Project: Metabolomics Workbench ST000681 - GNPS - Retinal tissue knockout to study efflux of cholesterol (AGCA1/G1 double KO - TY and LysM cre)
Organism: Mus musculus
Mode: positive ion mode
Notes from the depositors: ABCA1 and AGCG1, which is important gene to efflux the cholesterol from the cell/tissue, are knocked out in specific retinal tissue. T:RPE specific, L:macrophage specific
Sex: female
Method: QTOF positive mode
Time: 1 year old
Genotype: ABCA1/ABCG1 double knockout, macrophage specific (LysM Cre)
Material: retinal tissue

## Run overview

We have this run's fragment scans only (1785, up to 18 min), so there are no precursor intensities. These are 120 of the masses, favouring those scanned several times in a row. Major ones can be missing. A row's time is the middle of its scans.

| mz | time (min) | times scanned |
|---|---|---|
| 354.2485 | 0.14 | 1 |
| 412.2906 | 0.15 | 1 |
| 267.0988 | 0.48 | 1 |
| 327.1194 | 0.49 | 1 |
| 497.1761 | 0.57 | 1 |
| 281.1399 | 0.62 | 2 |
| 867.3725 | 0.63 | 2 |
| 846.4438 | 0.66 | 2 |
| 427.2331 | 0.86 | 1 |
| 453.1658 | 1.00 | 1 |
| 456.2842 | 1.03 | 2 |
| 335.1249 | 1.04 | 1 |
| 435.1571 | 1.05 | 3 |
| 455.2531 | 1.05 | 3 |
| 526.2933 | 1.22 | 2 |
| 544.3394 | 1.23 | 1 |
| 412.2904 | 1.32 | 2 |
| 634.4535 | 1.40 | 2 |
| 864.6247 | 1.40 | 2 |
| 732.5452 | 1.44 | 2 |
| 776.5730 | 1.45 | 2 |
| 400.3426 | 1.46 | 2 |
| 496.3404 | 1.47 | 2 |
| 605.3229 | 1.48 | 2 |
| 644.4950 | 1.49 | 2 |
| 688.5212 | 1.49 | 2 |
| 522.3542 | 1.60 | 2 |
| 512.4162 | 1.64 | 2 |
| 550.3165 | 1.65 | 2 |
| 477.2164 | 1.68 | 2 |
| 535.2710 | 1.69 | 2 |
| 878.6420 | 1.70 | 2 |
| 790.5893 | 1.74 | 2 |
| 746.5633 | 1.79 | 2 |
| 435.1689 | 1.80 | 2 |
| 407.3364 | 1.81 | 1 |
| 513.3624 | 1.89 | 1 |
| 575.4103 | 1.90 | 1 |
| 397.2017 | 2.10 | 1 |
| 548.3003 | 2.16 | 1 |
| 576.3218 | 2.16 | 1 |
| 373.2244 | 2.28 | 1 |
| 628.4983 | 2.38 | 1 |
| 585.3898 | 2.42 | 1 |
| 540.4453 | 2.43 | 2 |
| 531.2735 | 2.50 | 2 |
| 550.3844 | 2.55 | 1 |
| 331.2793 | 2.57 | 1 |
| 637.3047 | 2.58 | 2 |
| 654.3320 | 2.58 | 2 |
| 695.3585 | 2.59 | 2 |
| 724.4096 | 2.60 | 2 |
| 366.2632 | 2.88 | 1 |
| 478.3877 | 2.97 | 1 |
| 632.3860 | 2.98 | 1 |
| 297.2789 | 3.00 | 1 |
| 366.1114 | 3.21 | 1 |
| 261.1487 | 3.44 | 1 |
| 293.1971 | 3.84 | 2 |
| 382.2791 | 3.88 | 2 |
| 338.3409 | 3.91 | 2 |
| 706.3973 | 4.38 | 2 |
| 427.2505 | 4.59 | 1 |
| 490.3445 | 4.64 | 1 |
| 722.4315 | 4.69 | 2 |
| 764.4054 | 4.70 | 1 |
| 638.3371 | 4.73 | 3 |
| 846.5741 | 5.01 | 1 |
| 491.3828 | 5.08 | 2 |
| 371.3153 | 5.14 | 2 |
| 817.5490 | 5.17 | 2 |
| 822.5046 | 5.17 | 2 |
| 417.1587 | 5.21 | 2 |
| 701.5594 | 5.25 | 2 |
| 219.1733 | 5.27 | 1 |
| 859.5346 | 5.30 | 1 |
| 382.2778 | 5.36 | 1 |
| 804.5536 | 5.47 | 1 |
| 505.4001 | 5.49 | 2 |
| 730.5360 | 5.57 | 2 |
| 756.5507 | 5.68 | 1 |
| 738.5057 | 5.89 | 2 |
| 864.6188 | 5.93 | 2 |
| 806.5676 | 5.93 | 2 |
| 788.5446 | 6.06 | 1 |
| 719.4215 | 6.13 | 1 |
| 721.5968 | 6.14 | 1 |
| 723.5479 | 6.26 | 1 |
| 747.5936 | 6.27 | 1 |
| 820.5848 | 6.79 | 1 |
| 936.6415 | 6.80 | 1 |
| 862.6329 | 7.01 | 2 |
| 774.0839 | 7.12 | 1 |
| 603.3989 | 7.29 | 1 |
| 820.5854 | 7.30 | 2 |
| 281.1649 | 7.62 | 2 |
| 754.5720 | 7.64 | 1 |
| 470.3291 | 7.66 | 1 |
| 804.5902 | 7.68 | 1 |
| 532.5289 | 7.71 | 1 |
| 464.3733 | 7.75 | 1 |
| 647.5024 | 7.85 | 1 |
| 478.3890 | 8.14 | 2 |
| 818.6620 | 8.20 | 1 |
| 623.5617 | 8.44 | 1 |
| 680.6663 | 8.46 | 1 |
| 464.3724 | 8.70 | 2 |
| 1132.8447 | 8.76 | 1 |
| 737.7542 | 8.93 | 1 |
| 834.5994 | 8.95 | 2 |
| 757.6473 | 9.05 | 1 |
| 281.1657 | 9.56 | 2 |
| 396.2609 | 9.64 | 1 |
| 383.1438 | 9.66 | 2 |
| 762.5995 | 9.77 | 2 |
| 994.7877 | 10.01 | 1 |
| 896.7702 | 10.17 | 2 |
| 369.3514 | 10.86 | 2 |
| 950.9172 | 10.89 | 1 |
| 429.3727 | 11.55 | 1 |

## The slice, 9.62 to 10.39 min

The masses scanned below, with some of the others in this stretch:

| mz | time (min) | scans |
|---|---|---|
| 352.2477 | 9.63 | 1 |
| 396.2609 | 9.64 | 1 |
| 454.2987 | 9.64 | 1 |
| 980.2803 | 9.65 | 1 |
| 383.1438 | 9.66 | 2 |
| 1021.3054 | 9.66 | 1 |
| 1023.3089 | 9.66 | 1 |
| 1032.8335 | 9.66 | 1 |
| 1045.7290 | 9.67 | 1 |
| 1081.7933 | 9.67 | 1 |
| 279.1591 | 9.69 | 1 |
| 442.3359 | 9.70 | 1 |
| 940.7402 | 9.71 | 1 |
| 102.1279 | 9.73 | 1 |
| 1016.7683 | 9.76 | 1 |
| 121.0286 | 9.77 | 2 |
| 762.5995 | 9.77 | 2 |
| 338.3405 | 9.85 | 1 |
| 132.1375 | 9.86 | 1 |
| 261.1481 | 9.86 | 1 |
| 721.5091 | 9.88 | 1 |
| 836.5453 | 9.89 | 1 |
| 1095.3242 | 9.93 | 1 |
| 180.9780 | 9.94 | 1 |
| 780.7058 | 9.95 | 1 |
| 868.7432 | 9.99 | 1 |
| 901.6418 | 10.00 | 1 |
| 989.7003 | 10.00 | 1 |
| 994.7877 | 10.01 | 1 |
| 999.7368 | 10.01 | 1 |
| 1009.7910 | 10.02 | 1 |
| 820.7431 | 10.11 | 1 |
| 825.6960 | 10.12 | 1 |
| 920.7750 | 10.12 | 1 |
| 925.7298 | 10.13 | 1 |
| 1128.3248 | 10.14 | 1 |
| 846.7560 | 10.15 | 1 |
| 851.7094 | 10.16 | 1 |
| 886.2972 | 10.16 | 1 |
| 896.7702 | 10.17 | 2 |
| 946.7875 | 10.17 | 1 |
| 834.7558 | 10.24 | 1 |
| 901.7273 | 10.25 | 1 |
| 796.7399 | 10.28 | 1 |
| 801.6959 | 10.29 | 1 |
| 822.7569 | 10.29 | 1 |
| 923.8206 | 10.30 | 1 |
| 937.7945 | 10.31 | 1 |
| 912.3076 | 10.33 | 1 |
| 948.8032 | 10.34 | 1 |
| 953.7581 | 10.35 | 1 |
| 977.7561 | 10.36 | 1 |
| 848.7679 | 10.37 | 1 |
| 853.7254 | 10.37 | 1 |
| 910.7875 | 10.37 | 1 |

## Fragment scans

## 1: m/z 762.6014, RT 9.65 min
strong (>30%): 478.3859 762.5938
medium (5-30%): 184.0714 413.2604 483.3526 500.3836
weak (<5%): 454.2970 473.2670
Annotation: Best ion formula, uncertain: C42H85NO8P+.

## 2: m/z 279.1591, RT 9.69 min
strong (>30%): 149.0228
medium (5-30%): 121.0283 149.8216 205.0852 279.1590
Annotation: Likely Dibutyl phthalate, CCCCOC(=O)c1ccccc1C(=O)OCCCC or a close isomer (C16H22O4, [M+H]+). Estimated probability 0.79. Class: Benzene and substituted derivatives.
Peak formulas, by exact mass: m/z 279.1590 precursor; m/z 205.0852 C12H13O3+ loss of C4H10O; m/z 149.0228 C8H5O3+; m/z 121.0283 C7H5O2+

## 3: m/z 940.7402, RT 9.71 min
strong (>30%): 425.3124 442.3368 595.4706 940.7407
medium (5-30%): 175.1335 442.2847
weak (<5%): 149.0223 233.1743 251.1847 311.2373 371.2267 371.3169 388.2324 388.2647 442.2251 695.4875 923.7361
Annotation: Best ion formula, uncertain: C61H98NO6+. Estimated probability 0.85. Class: Glycerolipids.
Peak formulas, by exact mass: m/z 940.7407 precursor; m/z 595.4706 C39H63O4+; m/z 442.2847 C31H38O2+•; m/z 425.3124 C24H43NO5+•; m/z 388.2647 C27H34NO+; m/z 371.3169 C22H43O4+; m/z 311.2373 C22H31O+; m/z 251.1847 C12H27O5+; m/z 233.1743 C12H25O4+; m/z 175.1335 C9H19O3+; m/z 149.0223 C8H5O3+

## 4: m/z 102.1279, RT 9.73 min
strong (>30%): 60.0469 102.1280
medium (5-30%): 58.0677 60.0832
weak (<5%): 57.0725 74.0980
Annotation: Best ion formula, uncertain: C6H16N+.

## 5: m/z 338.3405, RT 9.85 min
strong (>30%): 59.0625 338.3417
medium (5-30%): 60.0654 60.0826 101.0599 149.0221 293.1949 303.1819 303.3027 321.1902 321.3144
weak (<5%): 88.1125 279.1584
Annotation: Mass differences fit NH3 to 321.3144. Small ions: 101.0599 C5H9O2+, 88.1125 C5H14N+. No formula scored well. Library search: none.

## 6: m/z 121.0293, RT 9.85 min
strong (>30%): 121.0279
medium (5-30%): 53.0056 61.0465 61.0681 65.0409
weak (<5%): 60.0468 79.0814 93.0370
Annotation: Best ion formula, uncertain: C7H5O2+. This spectrum alone may not be enough to confirm it.

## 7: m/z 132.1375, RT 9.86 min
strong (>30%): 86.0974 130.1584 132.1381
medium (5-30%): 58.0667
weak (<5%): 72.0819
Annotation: Best ion formula, uncertain: C7H18NO+. This scan alone may not settle the call.

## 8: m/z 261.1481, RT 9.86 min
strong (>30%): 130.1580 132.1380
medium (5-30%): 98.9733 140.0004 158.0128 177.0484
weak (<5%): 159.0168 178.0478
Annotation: Small ions: 132.1380 C7H18NO+, 130.1580 C8H20N+. No formula scored well. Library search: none.

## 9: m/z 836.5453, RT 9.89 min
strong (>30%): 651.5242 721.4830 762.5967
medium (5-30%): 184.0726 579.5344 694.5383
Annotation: Best ion formula, uncertain: C46H79NO10P+. Estimated probability 0.80. Class: Glycerophospholipids.
Peak formulas, by exact mass: m/z 579.5344 C37H71O4+; m/z 184.0726 C5H15NO4P+

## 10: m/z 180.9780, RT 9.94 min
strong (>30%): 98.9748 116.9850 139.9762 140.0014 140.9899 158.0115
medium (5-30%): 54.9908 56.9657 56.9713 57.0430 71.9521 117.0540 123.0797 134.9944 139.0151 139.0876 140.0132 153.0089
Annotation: Reads as inorganic or metal-containing ion. This scan alone may not settle the call. Estimated probability 0.74.

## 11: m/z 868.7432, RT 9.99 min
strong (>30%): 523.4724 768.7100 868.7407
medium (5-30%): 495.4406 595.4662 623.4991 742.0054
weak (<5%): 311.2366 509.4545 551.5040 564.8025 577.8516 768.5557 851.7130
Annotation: Composition C55H98NO6+; not identified further. This scan alone may not settle the call. Estimated probability 0.91.
Peak formulas, by exact mass: m/z 868.7407 precursor; m/z 851.7130 C55H95O6+ loss of NH3; m/z 768.7100 C47H94NO6+; m/z 623.4991 C41H67O4+; m/z 551.5040 C35H67O4+; m/z 523.4724 C33H63O4+; m/z 509.4545 C32H61O4+; m/z 495.4406 C31H59O4+; m/z 311.2366 C22H31O+

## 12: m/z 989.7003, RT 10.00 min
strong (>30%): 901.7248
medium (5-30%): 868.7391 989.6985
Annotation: Best ion formula, uncertain: C63H98KO6+.
Peak formulas, by exact mass: m/z 989.6985 precursor; m/z 901.7248 C59H97O6+ loss of C4HK

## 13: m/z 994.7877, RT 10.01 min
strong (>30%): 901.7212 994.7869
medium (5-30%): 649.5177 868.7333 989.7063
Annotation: Lipid: TG 62:13 (C65H100O6, [M+NH4]+).
Peak formulas, by exact mass: m/z 994.7869 precursor; m/z 901.7212 C59H97O6+ loss of C6H7N; m/z 649.5177 C43H69O4+

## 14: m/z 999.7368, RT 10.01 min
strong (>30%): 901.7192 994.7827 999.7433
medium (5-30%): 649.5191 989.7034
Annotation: Comes out with scan 13, and together they fit one molecule, C65H100O6, as [M+NH4]+ there and [M+Na]+ here. The ion is then C65H100NaO6+.

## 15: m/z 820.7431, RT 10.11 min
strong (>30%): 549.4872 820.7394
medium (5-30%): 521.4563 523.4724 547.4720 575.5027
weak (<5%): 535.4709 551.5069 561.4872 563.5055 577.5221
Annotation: triacylglycerol; TG 48:2; C51H94O6; [M+NH4]+. Sum composition; the individual chains are not resolved.
Peak formulas, by exact mass: m/z 820.7394 precursor; m/z 577.5221 C37H69O4+; m/z 575.5027 C37H67O4+; m/z 563.5055 C36H67O4+; m/z 561.4872 C36H65O4+; m/z 549.4872 C35H65O4+; m/z 547.4720 C35H63O4+; m/z 535.4709 C34H63O4+; m/z 523.4724 C33H63O4+; m/z 521.4563 C33H61O4+

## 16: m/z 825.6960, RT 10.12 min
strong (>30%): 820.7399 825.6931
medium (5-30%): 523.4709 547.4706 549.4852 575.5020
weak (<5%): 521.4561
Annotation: Elutes with scan 15, and together they fit one molecule, C51H94O6, as [M+NH4]+ there and [M+Na]+ here. The ion is then C51H94NaO6+.

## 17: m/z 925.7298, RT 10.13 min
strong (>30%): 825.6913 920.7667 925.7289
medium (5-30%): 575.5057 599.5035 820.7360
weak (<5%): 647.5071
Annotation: Composition C59H98NaO6+; not identified further. This ion alone may not settle the call.

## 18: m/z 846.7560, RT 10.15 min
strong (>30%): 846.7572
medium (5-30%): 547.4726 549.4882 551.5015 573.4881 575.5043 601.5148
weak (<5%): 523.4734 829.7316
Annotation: triacylglycerol; TG 50:3; C53H96O6; [M+NH4]+. Only the total of carbons and double bonds is known.
Peak formulas, by exact mass: m/z 846.7572 precursor; m/z 829.7316 C53H97O6+ loss of NH3; m/z 601.5148 C39H69O4+; m/z 575.5043 C37H67O4+; m/z 573.4881 C37H65O4+; m/z 551.5015 C35H67O4+; m/z 549.4882 C35H65O4+; m/z 547.4726 C35H63O4+; m/z 523.4734 C33H63O4+

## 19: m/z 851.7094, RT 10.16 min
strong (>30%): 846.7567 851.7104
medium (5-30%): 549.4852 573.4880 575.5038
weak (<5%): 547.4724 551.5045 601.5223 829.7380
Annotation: Elutes with scan 18, and the two masses fit one molecule, C53H96O6, as [M+NH4]+ there and [M+Na]+ here. The ion is then C53H96NaO6+.

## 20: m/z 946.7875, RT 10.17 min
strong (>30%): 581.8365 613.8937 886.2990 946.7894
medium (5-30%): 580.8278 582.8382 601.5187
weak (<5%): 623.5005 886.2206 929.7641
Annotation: Composition C61H104NO6+; not identified further. Some main peaks are unassigned, so the spectrum may be mixed.

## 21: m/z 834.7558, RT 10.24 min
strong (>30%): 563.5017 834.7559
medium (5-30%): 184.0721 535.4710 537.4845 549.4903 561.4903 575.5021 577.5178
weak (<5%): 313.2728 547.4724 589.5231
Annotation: [M+NH4]+ of TG 49:2, C52H96O6 (rule-based lipid annotation).
Peak formulas, by exact mass: m/z 834.7559 precursor; m/z 577.5178 C37H69O4+; m/z 575.5021 C37H67O4+; m/z 563.5017 C36H67O4+; m/z 561.4903 C36H65O4+; m/z 549.4903 C35H65O4+; m/z 547.4724 C35H63O4+; m/z 537.4845 C34H65O4+; m/z 535.4710 C34H63O4+; m/z 313.2728 C19H37O3+

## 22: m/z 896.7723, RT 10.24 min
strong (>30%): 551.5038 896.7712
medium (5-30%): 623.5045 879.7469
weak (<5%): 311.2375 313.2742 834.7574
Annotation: Lipid: TG 54:6 (C57H98O6, [M+NH4]+).
Peak formulas, by exact mass: m/z 896.7712 precursor; m/z 879.7469 C57H99O6+ loss of NH3; m/z 623.5045 C41H67O4+; m/z 551.5038 C35H67O4+; m/z 313.2742 C19H37O3+; m/z 311.2375 C22H31O+

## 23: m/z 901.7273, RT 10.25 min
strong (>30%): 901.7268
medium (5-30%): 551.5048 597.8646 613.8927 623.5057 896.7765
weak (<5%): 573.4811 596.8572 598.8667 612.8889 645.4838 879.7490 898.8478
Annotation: Appears at about the same time as scan 22, and together they fit one molecule, C57H98O6, as [M+NH4]+ there and [M+Na]+ here. That would make the ion C57H98NaO6+.

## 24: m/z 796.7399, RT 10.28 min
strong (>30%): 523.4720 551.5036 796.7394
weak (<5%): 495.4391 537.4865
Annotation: [M+NH4]+ of TG 46:0, C49H94O6 (rule-based lipid annotation).
Peak formulas, by exact mass: m/z 796.7394 precursor; m/z 551.5036 C35H67O4+; m/z 537.4865 C34H65O4+; m/z 523.4720 C33H63O4+; m/z 495.4391 C31H59O4+

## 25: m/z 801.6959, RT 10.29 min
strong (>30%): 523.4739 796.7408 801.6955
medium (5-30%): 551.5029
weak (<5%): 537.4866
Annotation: Elutes with scan 24, and the two masses fit one molecule, C49H94O6, as [M+NH4]+ there and [M+Na]+ here. The ion is then C49H94NaO6+.
Peak formulas, by exact mass: m/z 801.6955 precursor; m/z 523.4739 C33H63O4+

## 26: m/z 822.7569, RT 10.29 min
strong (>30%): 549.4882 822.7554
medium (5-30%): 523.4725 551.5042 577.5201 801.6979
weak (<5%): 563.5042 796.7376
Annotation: triacylglycerol; TG 48:1; C51H96O6; [M+NH4]+. Sum composition; the individual chains are not resolved.
Peak formulas, by exact mass: m/z 822.7554 precursor; m/z 796.7376 C49H98NO6+ loss of C2H2; m/z 577.5201 C37H69O4+; m/z 563.5042 C36H67O4+; m/z 551.5042 C35H67O4+; m/z 549.4882 C35H65O4+; m/z 523.4725 C33H63O4+

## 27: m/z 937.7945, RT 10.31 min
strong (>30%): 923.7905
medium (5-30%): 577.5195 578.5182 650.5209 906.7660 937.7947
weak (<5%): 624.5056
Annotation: Composition C59H105N2O6+; not identified further. This ion alone may not settle the call.

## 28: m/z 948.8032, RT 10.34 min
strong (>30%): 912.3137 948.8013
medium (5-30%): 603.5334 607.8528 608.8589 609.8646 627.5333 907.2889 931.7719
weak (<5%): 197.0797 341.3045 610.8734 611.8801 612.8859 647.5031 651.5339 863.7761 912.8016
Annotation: triacylglycerol; TG 58:8; C61H102O6; [M+NH4]+.
Peak formulas, by exact mass: m/z 948.8013 precursor; m/z 931.7719 C61H103O6+ loss of NH3; m/z 651.5339 C43H71O4+; m/z 647.5031 C43H67O4+; m/z 627.5333 C41H71O4+; m/z 603.5334 C39H71O4+; m/z 341.3045 C21H41O3+; m/z 197.0797 C10H13O4+

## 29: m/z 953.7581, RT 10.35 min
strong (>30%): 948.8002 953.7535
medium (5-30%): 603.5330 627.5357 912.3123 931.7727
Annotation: Appears at about the same time as scan 28, and the two masses fit one molecule, C61H102O6, as [M+NH4]+ there and [M+Na]+ here. The ion is then C61H102NaO6+.

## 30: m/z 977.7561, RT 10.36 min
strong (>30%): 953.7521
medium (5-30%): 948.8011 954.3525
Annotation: Composition C63H102NaO6+; not identified further. This ion alone may not settle the call.

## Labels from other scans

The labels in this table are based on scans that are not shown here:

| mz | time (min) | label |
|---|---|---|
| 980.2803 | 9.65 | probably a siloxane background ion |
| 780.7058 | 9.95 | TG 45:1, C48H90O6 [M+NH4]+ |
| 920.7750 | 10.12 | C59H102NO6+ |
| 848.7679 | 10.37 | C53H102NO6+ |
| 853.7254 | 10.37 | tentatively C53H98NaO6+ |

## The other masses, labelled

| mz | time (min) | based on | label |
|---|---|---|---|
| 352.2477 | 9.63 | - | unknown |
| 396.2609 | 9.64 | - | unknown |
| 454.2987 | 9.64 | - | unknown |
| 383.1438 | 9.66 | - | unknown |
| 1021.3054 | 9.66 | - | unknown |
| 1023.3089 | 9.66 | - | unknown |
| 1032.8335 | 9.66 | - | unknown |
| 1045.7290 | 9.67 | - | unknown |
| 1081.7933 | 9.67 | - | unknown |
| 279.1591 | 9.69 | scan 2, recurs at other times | likely Dibutyl phthalate or an isomer, C16H22O4 [M+H]+, usually a lab contaminant (perhaps background, or a peak's tail) |
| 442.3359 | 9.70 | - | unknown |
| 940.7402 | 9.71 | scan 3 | tentatively C61H98NO6+ |
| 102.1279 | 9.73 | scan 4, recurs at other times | tentatively C6H16N+ (perhaps background, or a peak's tail) |
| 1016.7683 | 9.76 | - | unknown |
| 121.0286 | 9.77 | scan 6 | tentatively C7H5O2+ |
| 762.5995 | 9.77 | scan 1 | tentatively C42H85NO8P+ |
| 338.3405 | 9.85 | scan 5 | unknown |
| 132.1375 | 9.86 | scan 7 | tentatively C7H18NO+ |
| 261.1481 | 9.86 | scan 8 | unknown |
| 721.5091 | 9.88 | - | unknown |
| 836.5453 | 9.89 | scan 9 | tentatively C46H79NO10P+ |
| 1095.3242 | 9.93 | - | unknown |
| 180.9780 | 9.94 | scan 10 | probably an inorganic or metal-containing ion |
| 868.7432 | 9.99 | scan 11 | probably C55H98NO6+ |
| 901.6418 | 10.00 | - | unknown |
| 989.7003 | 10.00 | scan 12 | tentatively C63H98KO6+ |
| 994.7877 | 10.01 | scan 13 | TG 62:13, C65H100O6 [M+NH4]+ |
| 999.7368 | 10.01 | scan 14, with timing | probably [M+Na]+ of the molecule that gives 994.7877 (TG 62:13) |
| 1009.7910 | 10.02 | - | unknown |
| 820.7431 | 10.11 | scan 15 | TG 48:2, C51H94O6 [M+NH4]+ |
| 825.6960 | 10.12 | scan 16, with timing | probably [M+Na]+ of the molecule that gives 820.7431 (TG 48:2) |
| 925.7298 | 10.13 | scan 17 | probably C59H98NaO6+ |
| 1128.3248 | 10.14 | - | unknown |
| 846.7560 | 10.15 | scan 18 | TG 50:3, C53H96O6 [M+NH4]+ |
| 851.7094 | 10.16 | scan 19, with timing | probably [M+Na]+ of the molecule that gives 846.7560 (TG 50:3) |
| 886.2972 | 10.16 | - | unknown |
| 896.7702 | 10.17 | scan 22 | TG 54:6, C57H98O6 [M+NH4]+ |
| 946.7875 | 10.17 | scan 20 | probably C61H104NO6+ (the spectrum may be mixed) |
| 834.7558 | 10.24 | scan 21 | TG 49:2, C52H96O6 [M+NH4]+ |
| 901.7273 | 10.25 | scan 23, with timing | probably [M+Na]+ of the molecule that gives 896.7702 (TG 54:6) |
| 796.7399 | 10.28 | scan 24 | TG 46:0, C49H94O6 [M+NH4]+ |
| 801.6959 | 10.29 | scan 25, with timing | probably [M+Na]+ of the molecule that gives 796.7399 (TG 46:0) |
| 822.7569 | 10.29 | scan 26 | TG 48:1, C51H96O6 [M+NH4]+ |
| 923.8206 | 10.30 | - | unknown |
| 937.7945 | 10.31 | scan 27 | probably C59H105N2O6+ |
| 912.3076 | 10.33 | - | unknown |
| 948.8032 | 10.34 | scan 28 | TG 58:8, C61H102O6 [M+NH4]+ |
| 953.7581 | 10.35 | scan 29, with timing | probably [M+Na]+ of the molecule that gives 948.8032 (TG 58:8) |
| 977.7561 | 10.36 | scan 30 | probably C63H102NaO6+ |
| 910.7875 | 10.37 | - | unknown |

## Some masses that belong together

- At 10.01 min, 2 masses probably come from one molecule, TG 62:13 (C65H100O6): 994.7877 [M+NH4]+ and 999.7368 [M+Na]+.
- At 10.11 min, 2 masses probably come from one molecule, TG 48:2 (C51H94O6): 820.7431 [M+NH4]+ and 825.6960 [M+Na]+.
- At 10.15 min, 2 masses probably come from one molecule, TG 50:3 (C53H96O6): 846.7560 [M+NH4]+ and 851.7094 [M+Na]+.
- At 10.17 min, 2 masses probably come from one molecule, TG 54:6 (C57H98O6): 896.7702 [M+NH4]+ and 901.7273 [M+Na]+.
- At 10.28 min, 2 masses probably come from one molecule, TG 46:0 (C49H94O6): 796.7399 [M+NH4]+ and 801.6959 [M+Na]+.
- At 10.34 min, 2 masses probably come from one molecule, TG 58:8 (C61H102O6): 948.8032 [M+NH4]+ and 953.7581 [M+Na]+.